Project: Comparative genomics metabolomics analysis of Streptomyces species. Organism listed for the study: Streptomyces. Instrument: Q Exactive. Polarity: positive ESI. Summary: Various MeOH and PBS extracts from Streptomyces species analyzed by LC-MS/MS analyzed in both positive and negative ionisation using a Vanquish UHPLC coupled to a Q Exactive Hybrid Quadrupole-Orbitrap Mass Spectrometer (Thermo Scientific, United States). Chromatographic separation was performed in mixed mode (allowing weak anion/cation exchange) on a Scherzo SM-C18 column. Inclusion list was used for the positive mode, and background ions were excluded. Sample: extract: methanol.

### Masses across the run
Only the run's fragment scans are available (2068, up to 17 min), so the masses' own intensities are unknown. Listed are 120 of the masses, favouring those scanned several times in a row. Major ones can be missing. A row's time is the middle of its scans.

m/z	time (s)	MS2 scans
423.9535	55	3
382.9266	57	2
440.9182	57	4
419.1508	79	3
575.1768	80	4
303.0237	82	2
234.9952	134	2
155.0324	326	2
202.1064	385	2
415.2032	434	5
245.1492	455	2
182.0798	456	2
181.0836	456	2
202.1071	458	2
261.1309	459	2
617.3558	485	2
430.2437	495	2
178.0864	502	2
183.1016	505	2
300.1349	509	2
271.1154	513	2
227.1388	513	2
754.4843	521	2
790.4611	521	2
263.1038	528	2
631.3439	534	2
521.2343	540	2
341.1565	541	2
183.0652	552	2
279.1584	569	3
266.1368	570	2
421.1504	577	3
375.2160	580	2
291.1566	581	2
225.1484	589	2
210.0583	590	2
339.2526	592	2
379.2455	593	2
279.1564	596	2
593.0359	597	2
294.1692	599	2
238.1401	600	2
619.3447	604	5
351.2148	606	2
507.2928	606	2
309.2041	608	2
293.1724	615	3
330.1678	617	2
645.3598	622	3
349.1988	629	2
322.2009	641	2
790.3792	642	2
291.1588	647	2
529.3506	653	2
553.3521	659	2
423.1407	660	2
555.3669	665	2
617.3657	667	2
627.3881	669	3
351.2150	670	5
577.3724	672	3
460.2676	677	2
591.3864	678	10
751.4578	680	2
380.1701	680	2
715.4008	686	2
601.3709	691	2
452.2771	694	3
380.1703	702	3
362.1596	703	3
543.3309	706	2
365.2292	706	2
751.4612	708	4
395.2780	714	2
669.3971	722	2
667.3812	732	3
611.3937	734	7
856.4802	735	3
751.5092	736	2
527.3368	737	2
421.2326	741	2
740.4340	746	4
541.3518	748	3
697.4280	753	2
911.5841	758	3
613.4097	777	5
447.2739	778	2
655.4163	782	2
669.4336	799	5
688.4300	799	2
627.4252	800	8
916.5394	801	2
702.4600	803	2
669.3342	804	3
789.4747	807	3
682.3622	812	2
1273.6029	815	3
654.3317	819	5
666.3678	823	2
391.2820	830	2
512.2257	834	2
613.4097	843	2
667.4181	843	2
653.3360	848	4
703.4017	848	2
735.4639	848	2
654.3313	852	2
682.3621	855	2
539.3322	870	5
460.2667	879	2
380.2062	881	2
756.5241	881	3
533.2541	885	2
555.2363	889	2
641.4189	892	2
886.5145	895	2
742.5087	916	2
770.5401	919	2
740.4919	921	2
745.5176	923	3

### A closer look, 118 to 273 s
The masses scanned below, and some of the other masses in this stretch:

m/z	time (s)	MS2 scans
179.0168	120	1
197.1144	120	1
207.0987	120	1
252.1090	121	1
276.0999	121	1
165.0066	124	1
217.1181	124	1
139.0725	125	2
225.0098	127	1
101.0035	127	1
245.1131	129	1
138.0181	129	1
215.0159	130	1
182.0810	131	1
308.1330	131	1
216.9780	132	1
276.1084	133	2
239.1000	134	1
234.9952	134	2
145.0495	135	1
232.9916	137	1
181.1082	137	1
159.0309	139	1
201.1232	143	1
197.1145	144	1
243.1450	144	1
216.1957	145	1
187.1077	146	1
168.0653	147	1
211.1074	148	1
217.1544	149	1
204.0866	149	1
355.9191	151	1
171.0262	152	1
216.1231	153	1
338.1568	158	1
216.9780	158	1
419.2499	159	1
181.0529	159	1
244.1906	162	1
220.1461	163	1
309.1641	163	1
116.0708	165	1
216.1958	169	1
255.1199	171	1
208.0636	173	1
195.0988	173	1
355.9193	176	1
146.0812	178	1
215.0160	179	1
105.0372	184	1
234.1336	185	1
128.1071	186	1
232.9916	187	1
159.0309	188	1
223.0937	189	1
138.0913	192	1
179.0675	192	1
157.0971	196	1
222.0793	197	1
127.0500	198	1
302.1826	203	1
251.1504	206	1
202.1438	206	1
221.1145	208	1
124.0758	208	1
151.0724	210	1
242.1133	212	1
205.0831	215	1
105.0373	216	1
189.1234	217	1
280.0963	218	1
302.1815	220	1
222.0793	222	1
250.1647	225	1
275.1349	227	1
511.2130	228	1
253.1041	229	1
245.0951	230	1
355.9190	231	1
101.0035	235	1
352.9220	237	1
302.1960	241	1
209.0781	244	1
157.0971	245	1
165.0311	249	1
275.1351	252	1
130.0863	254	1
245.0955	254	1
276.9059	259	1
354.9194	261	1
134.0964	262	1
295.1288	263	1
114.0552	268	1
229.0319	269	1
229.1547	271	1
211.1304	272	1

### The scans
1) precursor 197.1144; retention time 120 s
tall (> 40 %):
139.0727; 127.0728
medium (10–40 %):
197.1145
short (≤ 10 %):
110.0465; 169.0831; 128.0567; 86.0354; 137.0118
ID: Likely formula C7H12N6O ([M+H]+, ion C7H13N6O+). Confidence 0.95.
Chance of each structure for C7H12N6O [M+H]+:
- CC(=O)CCNc1nc(N)nc(N)n1 (in silico): 0.19
- 2-N-(prop-2-enoxymethyl)-1,3,5-triazine-2,4,6-triamine, C=CCOCNc1nc(N)nc(N)n1: 0.14
- other: 0.67

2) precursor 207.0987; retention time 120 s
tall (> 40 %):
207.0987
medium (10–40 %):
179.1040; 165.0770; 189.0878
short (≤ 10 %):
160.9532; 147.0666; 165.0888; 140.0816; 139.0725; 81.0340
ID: Likely formula C8H10N6O ([M+H]+, ion C8H11N6O+). Confidence 0.92.
Peak formulas, by exact mass:
- m/z 140.0816 C6H10N3O+ (loss of C2HN3)
- m/z 147.0666 C7H7N4+ (loss of CH4N2O)
- m/z 165.0770 C7H9N4O+ (loss of CH2N2)
- m/z 165.0888 C6H9N6+ (loss of C2H2O)
- m/z 179.1040 C7H11N6+ (loss of CO)
- m/z 207.0987 C8H11N6O+ precursor

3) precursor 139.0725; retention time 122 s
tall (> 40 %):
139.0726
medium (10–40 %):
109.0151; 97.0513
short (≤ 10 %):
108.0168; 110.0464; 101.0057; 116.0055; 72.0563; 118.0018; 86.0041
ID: Composition C4H7N6+; not identified further. Possibly formed in the source.

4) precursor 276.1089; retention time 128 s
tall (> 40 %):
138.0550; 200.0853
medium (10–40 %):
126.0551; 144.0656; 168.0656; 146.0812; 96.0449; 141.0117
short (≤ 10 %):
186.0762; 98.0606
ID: [M+H-H2O]+ of C11H19NO8; best candidate, uncertain: N-Acetylmuramic Acid, CC(=O)NC1C(O)OC(CO)C(O)C1OC(C)C(=O)O. Confidence 0.55. Likely class: Organooxygen compounds.
Chance of each structure:
- N-Acetylmuramic Acid, CC(=O)NC1C(O)OC(CO)C(O)C1OC(C)C(=O)O as [M+H-H2O]+: 0.66
- CC(O)=NC1C2OCC(O2)C(O)C1OC(C)C(=O)O as [M+H]+: 0.15
- C=CC(=O)N(C(C)=O)C1C(O)OC(CO)C(O)C1O as [M+H]+: 0.05
- other: 0.14
Peak formulas, by exact mass:
- m/z 96.0449 C5H6NO+
- m/z 98.0606 C5H8NO+
- m/z 126.0551 C6H8NO2+
- m/z 138.0550 C7H8NO2+
- m/z 144.0656 C6H10NO3+
- m/z 146.0812 C6H12NO3+
- m/z 168.0656 C8H10NO3+
- m/z 186.0762 C8H12NO4+ (loss of C3H6O3)

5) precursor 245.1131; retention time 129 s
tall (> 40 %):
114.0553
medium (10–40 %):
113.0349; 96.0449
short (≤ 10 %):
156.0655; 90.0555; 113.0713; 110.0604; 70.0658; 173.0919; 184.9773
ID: Composition C10H17N2O5+; not identified further. Confidence 0.99. Likely class: Carboxylic acids and derivatives.
Peak formulas, by exact mass:
- m/z 70.0658 C4H8N+
- m/z 90.0555 C3H8NO2+
- m/z 96.0449 C5H6NO+
- m/z 110.0604 C6H8NO+
- m/z 113.0349 C4H5N2O2+
- m/z 113.0713 C5H9N2O+
- m/z 114.0553 C5H8NO2+
- m/z 156.0655 C7H10NO3+ (loss of C3H7NO2)
- m/z 173.0919 C7H13N2O3+ (loss of C3H4O2)

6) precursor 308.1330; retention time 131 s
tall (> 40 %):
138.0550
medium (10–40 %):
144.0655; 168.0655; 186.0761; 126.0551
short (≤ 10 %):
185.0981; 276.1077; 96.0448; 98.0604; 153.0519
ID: Likely formula C12H21NO8 ([M+H]+, ion C12H22NO8+). Confidence 0.99. Likely class: Organooxygen compounds.
Chance of each structure for C12H21NO8 [M+H]+:
- COC1OC(CO)C(O)C(OC(C)C(=O)O)C1NC(C)=O: 0.47
- other: 0.53
Peak formulas, by exact mass:
- m/z 96.0448 C5H6NO+
- m/z 98.0604 C5H8NO+
- m/z 126.0551 C6H8NO2+
- m/z 138.0550 C7H8NO2+
- m/z 144.0655 C6H10NO3+
- m/z 168.0655 C8H10NO3+
- m/z 186.0761 C8H12NO4+
- m/z 276.1077 C11H18NO7+ (loss of CH4O)

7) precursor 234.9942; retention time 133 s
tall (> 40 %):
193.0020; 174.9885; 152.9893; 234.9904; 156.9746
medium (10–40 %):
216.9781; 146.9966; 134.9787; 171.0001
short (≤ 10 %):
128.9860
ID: Likely calcium adduct ion: CaC6H11O5S+. Confidence 0.86.

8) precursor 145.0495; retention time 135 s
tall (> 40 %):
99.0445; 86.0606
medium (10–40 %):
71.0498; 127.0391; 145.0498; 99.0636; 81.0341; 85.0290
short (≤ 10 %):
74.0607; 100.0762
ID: Composition C6H9O4+; not identified further. Confidence 1.00.
Peak formulas, by exact mass:
- m/z 71.0498 C4H7O+ (loss of C2H2O3)
- m/z 81.0341 C5H5O+ (loss of CH2O2 + H2O)
- m/z 85.0290 C4H5O2+ (loss of C2H4O2)
- m/z 99.0445 C5H7O2+ (loss of CH2O2)
- m/z 127.0391 C6H7O3+ (loss of H2O)
- m/z 145.0498 C6H9O4+ precursor

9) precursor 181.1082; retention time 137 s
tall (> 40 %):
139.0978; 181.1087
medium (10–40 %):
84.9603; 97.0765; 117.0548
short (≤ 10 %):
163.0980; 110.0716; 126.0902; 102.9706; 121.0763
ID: Composition C8H13N4O+; not identified further. Confidence 1.00.
Peak formulas, by exact mass:
- m/z 97.0765 C5H9N2+ (loss of C3H4N2O)
- m/z 110.0716 C5H8N3+ (loss of C3H5NO)
- m/z 121.0763 C7H9N2+ (loss of CH4N2O)
- m/z 139.0978 C6H11N4+ (loss of C2H2O)
- m/z 163.0980 C8H11N4+ (loss of H2O)
- m/z 181.1087 C8H13N4O+ precursor

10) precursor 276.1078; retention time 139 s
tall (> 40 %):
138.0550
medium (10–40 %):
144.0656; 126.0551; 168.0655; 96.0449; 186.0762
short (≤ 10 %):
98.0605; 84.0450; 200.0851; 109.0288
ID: Composition C11H18NO7+; not identified further. Confidence 1.00. Likely class: Organooxygen compounds.
Peak formulas, by exact mass:
- m/z 84.0450 C4H6NO+
- m/z 96.0449 C5H6NO+
- m/z 98.0605 C5H8NO+
- m/z 109.0288 C6H5O2+
- m/z 126.0551 C6H8NO2+
- m/z 138.0550 C7H8NO2+
- m/z 144.0656 C6H10NO3+
- m/z 168.0655 C8H10NO3+
- m/z 186.0762 C8H12NO4+ (loss of C3H6O3)

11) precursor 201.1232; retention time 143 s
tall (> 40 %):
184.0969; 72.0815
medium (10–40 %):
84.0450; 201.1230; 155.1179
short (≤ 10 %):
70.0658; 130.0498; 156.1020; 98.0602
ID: Likely formula C9H16N2O3 ([M+H]+, ion C9H17N2O3+). Confidence 0.75. Likely class: Carboxylic acids and derivatives.
Chance of each structure for C9H16N2O3 [M+H]+:
- 2-amino-5-oxo-5-pyrrolidin-1-ylpentanoic acid, NC(CCC(=O)N1CCCC1)C(=O)O (in silico): 0.19
- other: 0.81
Peak formulas, by exact mass:
- m/z 70.0658 C4H8N+
- m/z 72.0815 C4H10N+
- m/z 84.0450 C4H6NO+
- m/z 130.0498 C5H8NO3+ (loss of C4H9N)
- m/z 155.1179 C8H15N2O+ (loss of CH2O2)
- m/z 156.1020 C8H14NO2+ (loss of CH3NO)
- m/z 184.0969 C9H14NO3+ (loss of NH3)
- m/z 201.1230 C9H17N2O3+ precursor

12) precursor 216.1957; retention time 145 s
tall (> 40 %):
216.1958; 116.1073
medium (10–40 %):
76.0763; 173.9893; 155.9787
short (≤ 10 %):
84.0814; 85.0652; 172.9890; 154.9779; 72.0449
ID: Likely formula C12H25NO2 ([M+H]+, ion C12H26NO2+). Confidence 0.98.
Peak formulas, by exact mass:
- m/z 72.0449 C3H6NO+
- m/z 76.0763 C3H10NO+
- m/z 84.0814 C5H10N+
- m/z 85.0652 C5H9O+
- m/z 116.1073 C6H14NO+
- m/z 216.1958 C12H26NO2+ precursor

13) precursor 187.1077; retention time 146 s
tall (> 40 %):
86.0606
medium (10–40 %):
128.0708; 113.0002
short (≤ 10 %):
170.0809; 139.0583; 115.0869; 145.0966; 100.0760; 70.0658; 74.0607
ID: Composition C8H15N2O3+; not identified further. Confidence 0.99.
Peak formulas, by exact mass:
- m/z 86.0606 C4H8NO+
- m/z 115.0869 C5H11N2O+ (loss of C3H4O2)
- m/z 128.0708 C6H10NO2+ (loss of C2H5NO)
- m/z 170.0809 C8H12NO3+ (loss of NH3)

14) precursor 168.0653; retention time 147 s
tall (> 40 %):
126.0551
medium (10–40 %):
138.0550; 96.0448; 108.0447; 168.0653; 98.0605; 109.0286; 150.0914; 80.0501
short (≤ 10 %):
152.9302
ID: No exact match. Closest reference: N-acetylglucosamine, CC(=O)NC1C(O)OC(CO)C(O)C1O ([M+H-2H2O]+ 186.0761), shifted by -18.0106 (-H2O). (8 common, 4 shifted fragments) That gives C8H10NO3+. Treat the relationship as a lead only.
Peak formulas, by exact mass:
- m/z 80.0501 C5H6N+ (loss of C3H4O3)
- m/z 96.0448 C5H6NO+ (loss of C3H4O2)
- m/z 98.0605 C5H8NO+ (loss of C3H2O2)
- m/z 108.0447 C6H6NO+ (loss of C2H4O2)
- m/z 109.0286 C6H5O2+ (loss of C2H5NO)
- m/z 126.0551 C6H8NO2+ (loss of C2H2O)
- m/z 138.0550 C7H8NO2+ (loss of CH2O)
- m/z 168.0653 C8H10NO3+ precursor

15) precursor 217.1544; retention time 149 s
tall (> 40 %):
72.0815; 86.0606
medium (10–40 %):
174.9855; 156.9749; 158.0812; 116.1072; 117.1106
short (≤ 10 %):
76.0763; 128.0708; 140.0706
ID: Likely formula C10H20N2O3 ([M+H]+, ion C10H21N2O3+). Confidence 0.96. Likely class: Carboxylic acids and derivatives.
Peak formulas, by exact mass:
- m/z 72.0815 C4H10N+
- m/z 76.0763 C3H10NO+
- m/z 86.0606 C4H8NO+
- m/z 116.1072 C6H14NO+
- m/z 128.0708 C6H10NO2+ (loss of C4H11NO)
- m/z 140.0706 C7H10NO2+
- m/z 158.0812 C7H12NO3+ (loss of C3H9N)

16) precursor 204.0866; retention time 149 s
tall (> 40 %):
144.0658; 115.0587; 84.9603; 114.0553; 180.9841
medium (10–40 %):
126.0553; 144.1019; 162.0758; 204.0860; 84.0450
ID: Composition C8H14NO5+; not identified further. Confidence 0.99.
Peak formulas, by exact mass:
- m/z 84.0450 C4H6NO+
- m/z 114.0553 C5H8NO2+ (loss of C3H6O3)
- m/z 126.0553 C6H8NO2+ (loss of C2H6O3)
- m/z 144.0658 C6H10NO3+ (loss of C2H4O2)
- m/z 162.0758 C6H12NO4+ (loss of C2H2O)
- m/z 204.0860 C8H14NO5+ precursor

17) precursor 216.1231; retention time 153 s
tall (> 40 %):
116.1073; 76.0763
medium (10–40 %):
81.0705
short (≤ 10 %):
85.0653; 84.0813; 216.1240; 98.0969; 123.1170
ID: Composition C10H18NO4+; not identified further. Confidence 0.99.
Peak formulas, by exact mass:
- m/z 76.0763 C3H10NO+
- m/z 81.0705 C6H9+
- m/z 84.0813 C5H10N+
- m/z 85.0653 C5H9O+
- m/z 98.0969 C6H12N+
- m/z 116.1073 C6H14NO+
- m/z 123.1170 C9H15+ (loss of CH3NO4)
- m/z 216.1240 C10H18NO4+ precursor

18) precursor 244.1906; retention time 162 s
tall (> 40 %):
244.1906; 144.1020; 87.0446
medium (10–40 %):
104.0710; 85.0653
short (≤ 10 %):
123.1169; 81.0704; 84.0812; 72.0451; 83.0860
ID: Likely formula C13H25NO3 ([M+H]+, ion C13H26NO3+). Confidence 0.98. Likely class: Piperidines.
Chance of each structure for C13H25NO3 [M+H]+:
- CC(=O)OCCN1C(C)(C)CC(O)CC1(C)C (in silico): 0.13
- CC1(C)CC(O)CC(C)(C)N1CCCC(=O)O: 0.06
- other: 0.81
Peak formulas, by exact mass:
- m/z 81.0704 C6H9+
- m/z 84.0812 C5H10N+
- m/z 85.0653 C5H9O+
- m/z 87.0446 C4H7O2+
- m/z 104.0710 C4H10NO2+
- m/z 123.1169 C9H15+
- m/z 144.1020 C7H14NO2+
- m/z 244.1906 C13H26NO3+ precursor

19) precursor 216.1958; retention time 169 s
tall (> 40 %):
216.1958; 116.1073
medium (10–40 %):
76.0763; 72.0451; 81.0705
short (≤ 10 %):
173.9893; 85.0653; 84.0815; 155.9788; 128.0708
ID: Likely formula C12H25NO2 ([M+H]+, ion C12H26NO2+). Confidence 0.98.
Peak formulas, by exact mass:
- m/z 72.0451 C3H6NO+
- m/z 76.0763 C3H10NO+
- m/z 81.0705 C6H9+
- m/z 84.0815 C5H10N+
- m/z 85.0653 C5H9O+
- m/z 116.1073 C6H14NO+
- m/z 216.1958 C12H26NO2+ precursor

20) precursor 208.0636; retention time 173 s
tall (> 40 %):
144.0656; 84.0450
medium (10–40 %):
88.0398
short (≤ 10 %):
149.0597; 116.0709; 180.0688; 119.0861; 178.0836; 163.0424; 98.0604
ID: Likely formula C7H13NO4S ([M+H]+, ion C7H14NO4S+). Confidence 0.97. Likely class: Carboxylic acids and derivatives.
Peak formulas, by exact mass:
- m/z 84.0450 C4H6NO+
- m/z 88.0398 C3H6NO2+
- m/z 116.0709 C5H10NO2+ (loss of C2H4O2S)
- m/z 144.0656 C6H10NO3+ (loss of CH4OS)
- m/z 180.0688 C6H14NO3S+ (loss of CO)

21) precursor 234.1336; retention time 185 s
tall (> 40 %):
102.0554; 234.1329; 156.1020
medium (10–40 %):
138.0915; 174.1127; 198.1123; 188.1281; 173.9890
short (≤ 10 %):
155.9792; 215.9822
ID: Likely formula C10H19NO5 ([M+H]+, ion C10H20NO5+). Confidence 0.98. Likely class: Carboxylic acids and derivatives.
Peak formulas, by exact mass:
- m/z 102.0554 C4H8NO2+
- m/z 138.0915 C8H12NO+
- m/z 156.1020 C8H14NO2+ (loss of C2H6O3)
- m/z 174.1127 C8H16NO3+ (loss of C2H4O2)
- m/z 188.1281 C9H18NO3+ (loss of CH2O2)
- m/z 198.1123 C10H16NO3+ (loss of 2 H2O)
- m/z 234.1329 C10H20NO5+ precursor

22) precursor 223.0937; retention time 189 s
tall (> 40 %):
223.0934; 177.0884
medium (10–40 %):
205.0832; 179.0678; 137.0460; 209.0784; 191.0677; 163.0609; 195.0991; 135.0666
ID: Likely formula C8H10N6O2 ([M+H]+, ion C8H11N6O2+). Confidence 0.77.
Chance of each structure for C8H10N6O2 [M+H]+:
- 2-[(2-amino-9H-purin-6-yl)amino]propanoic acid, CC(Nc1nc(N)nc2[nH]cnc12)C(=O)O: 0.19
- other: 0.81
Peak formulas, by exact mass:
- m/z 135.0666 C6H7N4+ (loss of C2H4N2O2)
- m/z 137.0460 C5H5N4O+ (loss of C3H6N2O)
- m/z 177.0884 C7H9N6+ (loss of CH2O2)
- m/z 179.0678 C6H7N6O+ (loss of C2H4O)
- m/z 191.0677 C7H7N6O+ (loss of CH4O)
- m/z 195.0991 C7H11N6O+ (loss of CO)
- m/z 205.0832 C8H9N6O+ (loss of H2O)
- m/z 209.0784 C7H9N6O2+ (loss of CH2)
- m/z 223.0934 C8H11N6O2+ precursor

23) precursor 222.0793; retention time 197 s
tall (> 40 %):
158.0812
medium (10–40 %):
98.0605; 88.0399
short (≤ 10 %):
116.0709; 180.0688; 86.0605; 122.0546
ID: Likely formula C8H15NO4S ([M+H]+, ion C8H16NO4S+). Confidence 0.99. Likely class: Carboxylic acids and derivatives.
Peak formulas, by exact mass:
- m/z 88.0399 C3H6NO2+
- m/z 98.0605 C5H8NO+
- m/z 116.0709 C5H10NO2+
- m/z 158.0812 C7H12NO3+ (loss of CH4OS)
- m/z 180.0688 C6H14NO3S+ (loss of C2H2O)

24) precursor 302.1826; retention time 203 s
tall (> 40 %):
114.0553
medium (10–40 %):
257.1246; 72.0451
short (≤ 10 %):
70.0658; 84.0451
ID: Losses from the precursor: C2H7N to 257.1246. Low-mass fragments fit 114.0553 C5H8NO2+, 72.0451 C3H6NO+, 70.0658 C4H8N+. No confident formula. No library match.

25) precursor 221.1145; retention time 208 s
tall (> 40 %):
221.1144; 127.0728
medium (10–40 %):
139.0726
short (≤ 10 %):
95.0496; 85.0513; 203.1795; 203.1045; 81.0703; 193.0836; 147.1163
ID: Likely formula C9H12N6O ([M+H]+, ion C9H13N6O+). Confidence 0.97. Likely class: Triazines.
Peak formulas, by exact mass:
- m/z 193.0836 C7H9N6O+ (loss of C2H4)
- m/z 203.1045 C9H11N6+ (loss of H2O)
- m/z 221.1144 C9H13N6O+ precursor

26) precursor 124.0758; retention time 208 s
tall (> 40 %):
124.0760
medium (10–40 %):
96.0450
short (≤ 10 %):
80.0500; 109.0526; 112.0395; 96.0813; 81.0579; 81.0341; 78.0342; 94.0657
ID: Likely formula C7H9NO ([M+H]+, ion C7H10NO+). Confidence 0.88.
Peak formulas, by exact mass:
- m/z 78.0342 C5H4N+ (loss of C2H6O)
- m/z 80.0500 C5H6N+ (loss of C2H4O)
- m/z 81.0341 C5H5O+ (loss of C2H5N)
- m/z 94.0657 C6H8N+ (loss of CH2O)
- m/z 96.0450 C5H6NO+ (loss of C2H4)
- m/z 96.0813 C6H10N+ (loss of CO)
- m/z 109.0526 C6H7NO+•
- m/z 124.0760 C7H10NO+ precursor

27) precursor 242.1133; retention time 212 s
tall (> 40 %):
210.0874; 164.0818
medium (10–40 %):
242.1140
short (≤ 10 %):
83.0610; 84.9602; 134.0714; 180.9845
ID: Likely formula C10H15N3O4 ([M+H]+, ion C10H16N3O4+). Confidence 0.99.
Peak formulas, by exact mass:
- m/z 83.0610 C4H7N2+
- m/z 164.0818 C8H10N3O+ (loss of C2H6O3)
- m/z 210.0874 C9H12N3O3+ (loss of CH4O)
- m/z 242.1140 C10H16N3O4+ precursor

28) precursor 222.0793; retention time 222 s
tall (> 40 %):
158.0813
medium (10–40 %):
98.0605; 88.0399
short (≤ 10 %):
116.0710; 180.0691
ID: Likely formula C8H15NO4S ([M+H]+, ion C8H16NO4S+). Confidence 0.99. Likely class: Carboxylic acids and derivatives.
Peak formulas, by exact mass:
- m/z 88.0399 C3H6NO2+
- m/z 98.0605 C5H8NO+
- m/z 116.0710 C5H10NO2+
- m/z 158.0813 C7H12NO3+ (loss of CH4OS)

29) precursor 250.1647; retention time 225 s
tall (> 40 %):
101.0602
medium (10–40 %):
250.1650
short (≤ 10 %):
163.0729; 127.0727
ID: Ion formula probably C11H24NO5+. Confidence 0.73.
Peak formulas, by exact mass:
- m/z 101.0602 C5H9O2+
- m/z 250.1650 C11H24NO5+ precursor

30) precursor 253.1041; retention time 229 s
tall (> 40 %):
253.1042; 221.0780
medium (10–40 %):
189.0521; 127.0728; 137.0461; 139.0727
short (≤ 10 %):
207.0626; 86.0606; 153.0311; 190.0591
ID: Losses from the precursor: CH4O to 221.0780, C2H6O to 207.0626. Low-mass fragments fit 137.0461 C5H5N4O+, 86.0606 C4H8NO+. No confident formula. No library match.

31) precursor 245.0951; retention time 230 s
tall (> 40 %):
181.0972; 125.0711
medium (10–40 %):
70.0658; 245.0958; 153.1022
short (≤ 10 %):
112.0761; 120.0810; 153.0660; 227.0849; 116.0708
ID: Likely formula C10H16N2O3S ([M+H]+, ion C10H17N2O3S+). Confidence 0.93.
Chance of each structure for C10H16N2O3S [M+H]+:
- Cyclo(L-Pro-OMet), C[S+]([O-])CCC1NC(=O)C2CCCN2C1=O: 0.49
- other: 0.51
Peak formulas, by exact mass:
- m/z 70.0658 C4H8N+
- m/z 112.0761 C6H10NO+
- m/z 116.0708 C5H10NO2+
- m/z 120.0810 C8H10N+
- m/z 125.0711 C6H9N2O+
- m/z 153.0660 C7H9N2O2+ (loss of C3H8OS)
- m/z 153.1022 C8H13N2O+ (loss of C2H4O2S)
- m/z 181.0972 C9H13N2O2+ (loss of CH4OS)
- m/z 227.0849 C10H15N2O2S+ (loss of H2O)
- m/z 245.0958 C10H17N2O3S+ precursor

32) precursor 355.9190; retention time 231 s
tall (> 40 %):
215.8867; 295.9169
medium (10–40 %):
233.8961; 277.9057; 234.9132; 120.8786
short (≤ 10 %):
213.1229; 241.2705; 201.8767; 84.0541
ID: Reads as inorganic or metal-containing ion. Confidence 0.80.

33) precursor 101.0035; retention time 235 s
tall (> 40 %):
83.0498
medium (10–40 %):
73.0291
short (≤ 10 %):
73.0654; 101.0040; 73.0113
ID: No confident formula. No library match.

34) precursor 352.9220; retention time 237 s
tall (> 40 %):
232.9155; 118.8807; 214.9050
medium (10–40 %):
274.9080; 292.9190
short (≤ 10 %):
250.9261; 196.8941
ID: Reads as inorganic or metal-containing ion. Confidence 0.80.

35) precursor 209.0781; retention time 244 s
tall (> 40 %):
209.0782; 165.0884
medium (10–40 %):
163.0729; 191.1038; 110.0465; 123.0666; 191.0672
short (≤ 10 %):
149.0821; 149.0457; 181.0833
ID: Ion formula probably C7H9N6O2+. Confidence 0.65.
Peak formulas, by exact mass:
- m/z 123.0666 C5H7N4+ (loss of C2H2N2O2)
- m/z 149.0457 C6H5N4O+ (loss of CH4N2O)
- m/z 163.0729 C6H7N6+ (loss of CH2O2)
- m/z 165.0884 C6H9N6+ (loss of CO2)
- m/z 181.0833 C6H9N6O+ (loss of CO)
- m/z 191.0672 C7H7N6O+ (loss of H2O)
- m/z 209.0782 C7H9N6O2+ precursor

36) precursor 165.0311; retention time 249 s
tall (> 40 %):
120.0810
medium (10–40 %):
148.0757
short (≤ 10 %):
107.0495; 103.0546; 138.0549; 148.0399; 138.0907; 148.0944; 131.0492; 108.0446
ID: No confident formula. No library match.

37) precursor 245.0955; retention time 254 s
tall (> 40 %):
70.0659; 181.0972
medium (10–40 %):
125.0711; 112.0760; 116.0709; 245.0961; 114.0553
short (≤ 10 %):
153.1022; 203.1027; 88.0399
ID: Ion formula probably C10H17N2O3S+. Confidence 0.76. Likely class: Carboxylic acids and derivatives.
Peak formulas, by exact mass:
- m/z 70.0659 C4H8N+
- m/z 88.0399 C3H6NO2+
- m/z 112.0760 C6H10NO+
- m/z 114.0553 C5H8NO2+
- m/z 116.0709 C5H10NO2+
- m/z 125.0711 C6H9N2O+
- m/z 153.1022 C8H13N2O+ (loss of C2H4O2S)
- m/z 181.0972 C9H13N2O2+ (loss of CH4OS)
- m/z 245.0961 C10H17N2O3S+ precursor

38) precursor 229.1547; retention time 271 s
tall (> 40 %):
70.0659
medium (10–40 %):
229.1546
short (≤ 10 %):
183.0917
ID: Likely formula C11H20N2O3 ([M+H]+, ion C11H21N2O3+). Confidence 0.90. Likely class: Carboxylic acids and derivatives.
Chance of each structure for C11H20N2O3 [M+H]+:
- Pro-ile, CCC(C)C(NC(=O)C1CCCN1)C(=O)O: 0.28
- other: 0.72
Peak formulas, by exact mass:
- m/z 70.0659 C4H8N+
- m/z 229.1546 C11H21N2O3+ precursor

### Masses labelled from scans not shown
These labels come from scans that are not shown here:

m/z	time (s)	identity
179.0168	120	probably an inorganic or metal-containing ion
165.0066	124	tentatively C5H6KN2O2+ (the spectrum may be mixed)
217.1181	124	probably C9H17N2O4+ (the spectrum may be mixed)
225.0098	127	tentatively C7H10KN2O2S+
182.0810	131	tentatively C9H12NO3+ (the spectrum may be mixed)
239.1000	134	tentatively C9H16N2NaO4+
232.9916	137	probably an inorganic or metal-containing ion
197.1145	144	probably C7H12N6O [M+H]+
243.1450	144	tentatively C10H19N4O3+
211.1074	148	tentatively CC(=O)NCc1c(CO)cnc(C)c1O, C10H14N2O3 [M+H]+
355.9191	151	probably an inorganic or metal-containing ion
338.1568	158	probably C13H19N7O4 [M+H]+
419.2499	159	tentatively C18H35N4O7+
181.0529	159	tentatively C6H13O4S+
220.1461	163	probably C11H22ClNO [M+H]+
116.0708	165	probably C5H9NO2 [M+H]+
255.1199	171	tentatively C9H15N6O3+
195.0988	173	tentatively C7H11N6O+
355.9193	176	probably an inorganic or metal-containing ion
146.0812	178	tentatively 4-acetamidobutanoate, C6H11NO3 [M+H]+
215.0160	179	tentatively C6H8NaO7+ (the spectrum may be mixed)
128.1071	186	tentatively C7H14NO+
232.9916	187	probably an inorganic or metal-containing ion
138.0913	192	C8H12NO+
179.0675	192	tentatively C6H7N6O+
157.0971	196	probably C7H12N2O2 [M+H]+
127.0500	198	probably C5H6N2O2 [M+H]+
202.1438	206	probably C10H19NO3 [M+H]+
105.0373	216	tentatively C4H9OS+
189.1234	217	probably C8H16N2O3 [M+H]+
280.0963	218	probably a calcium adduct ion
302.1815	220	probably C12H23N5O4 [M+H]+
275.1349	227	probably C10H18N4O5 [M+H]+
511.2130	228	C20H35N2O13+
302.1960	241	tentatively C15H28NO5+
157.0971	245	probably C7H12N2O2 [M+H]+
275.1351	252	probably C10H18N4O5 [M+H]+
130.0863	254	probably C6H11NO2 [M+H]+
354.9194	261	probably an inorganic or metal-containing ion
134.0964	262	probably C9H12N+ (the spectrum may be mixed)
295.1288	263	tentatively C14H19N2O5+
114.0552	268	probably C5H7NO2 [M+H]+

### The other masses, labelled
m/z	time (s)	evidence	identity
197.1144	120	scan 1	probably C7H12N6O [M+H]+
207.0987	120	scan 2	probably C8H10N6O [M+H]+
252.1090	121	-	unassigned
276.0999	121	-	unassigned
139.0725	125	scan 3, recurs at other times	probably C4H7N6+ (perhaps background, or a peak's tail)
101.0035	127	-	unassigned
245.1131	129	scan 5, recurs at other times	C10H17N2O5+ (perhaps background, or a peak's tail)
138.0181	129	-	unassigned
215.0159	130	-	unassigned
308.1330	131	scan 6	probably C12H21NO8 [M+H]+
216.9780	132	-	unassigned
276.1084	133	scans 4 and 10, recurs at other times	tentatively N-Acetylmuramic Acid, C11H19NO8 [M+H-H2O]+ (perhaps background, or a peak's tail)
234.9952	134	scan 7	probably a calcium adduct ion
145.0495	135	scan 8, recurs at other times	C6H9O4+ (perhaps background, or a peak's tail)
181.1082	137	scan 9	C8H13N4O+
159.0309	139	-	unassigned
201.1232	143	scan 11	probably C9H16N2O3 [M+H]+
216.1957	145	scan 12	probably C12H25NO2 [M+H]+
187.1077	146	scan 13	C8H15N2O3+
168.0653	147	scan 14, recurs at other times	C8H10NO3+ (perhaps background, or a peak's tail)
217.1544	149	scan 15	probably C10H20N2O3 [M+H]+
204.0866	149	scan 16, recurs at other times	C8H14NO5+ (perhaps background, or a peak's tail)
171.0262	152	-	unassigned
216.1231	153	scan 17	C10H18NO4+
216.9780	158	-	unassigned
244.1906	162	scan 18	probably C13H25NO3 [M+H]+
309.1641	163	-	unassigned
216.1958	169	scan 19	probably C12H25NO2 [M+H]+
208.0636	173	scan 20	probably C7H13NO4S [M+H]+
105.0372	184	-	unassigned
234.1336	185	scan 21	probably C10H19NO5 [M+H]+
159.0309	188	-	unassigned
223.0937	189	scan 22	probably C8H10N6O2 [M+H]+
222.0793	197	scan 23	probably C8H15NO4S [M+H]+
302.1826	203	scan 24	unassigned
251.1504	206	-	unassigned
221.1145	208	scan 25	probably C9H12N6O [M+H]+
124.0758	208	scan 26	probably C7H9NO [M+H]+
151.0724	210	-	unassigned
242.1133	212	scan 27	probably C10H15N3O4 [M+H]+
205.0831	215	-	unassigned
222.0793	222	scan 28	probably C8H15NO4S [M+H]+
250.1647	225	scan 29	tentatively C11H24NO5+
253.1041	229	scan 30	unassigned
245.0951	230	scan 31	probably C10H16N2O3S [M+H]+
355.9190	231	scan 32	probably an inorganic or metal-containing ion
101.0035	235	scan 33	unassigned
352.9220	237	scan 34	probably an inorganic or metal-containing ion
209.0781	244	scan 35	tentatively C7H9N6O2+
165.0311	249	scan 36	unassigned
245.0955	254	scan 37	tentatively C10H17N2O3S+
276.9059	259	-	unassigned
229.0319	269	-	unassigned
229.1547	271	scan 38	probably C11H20N2O3 [M+H]+
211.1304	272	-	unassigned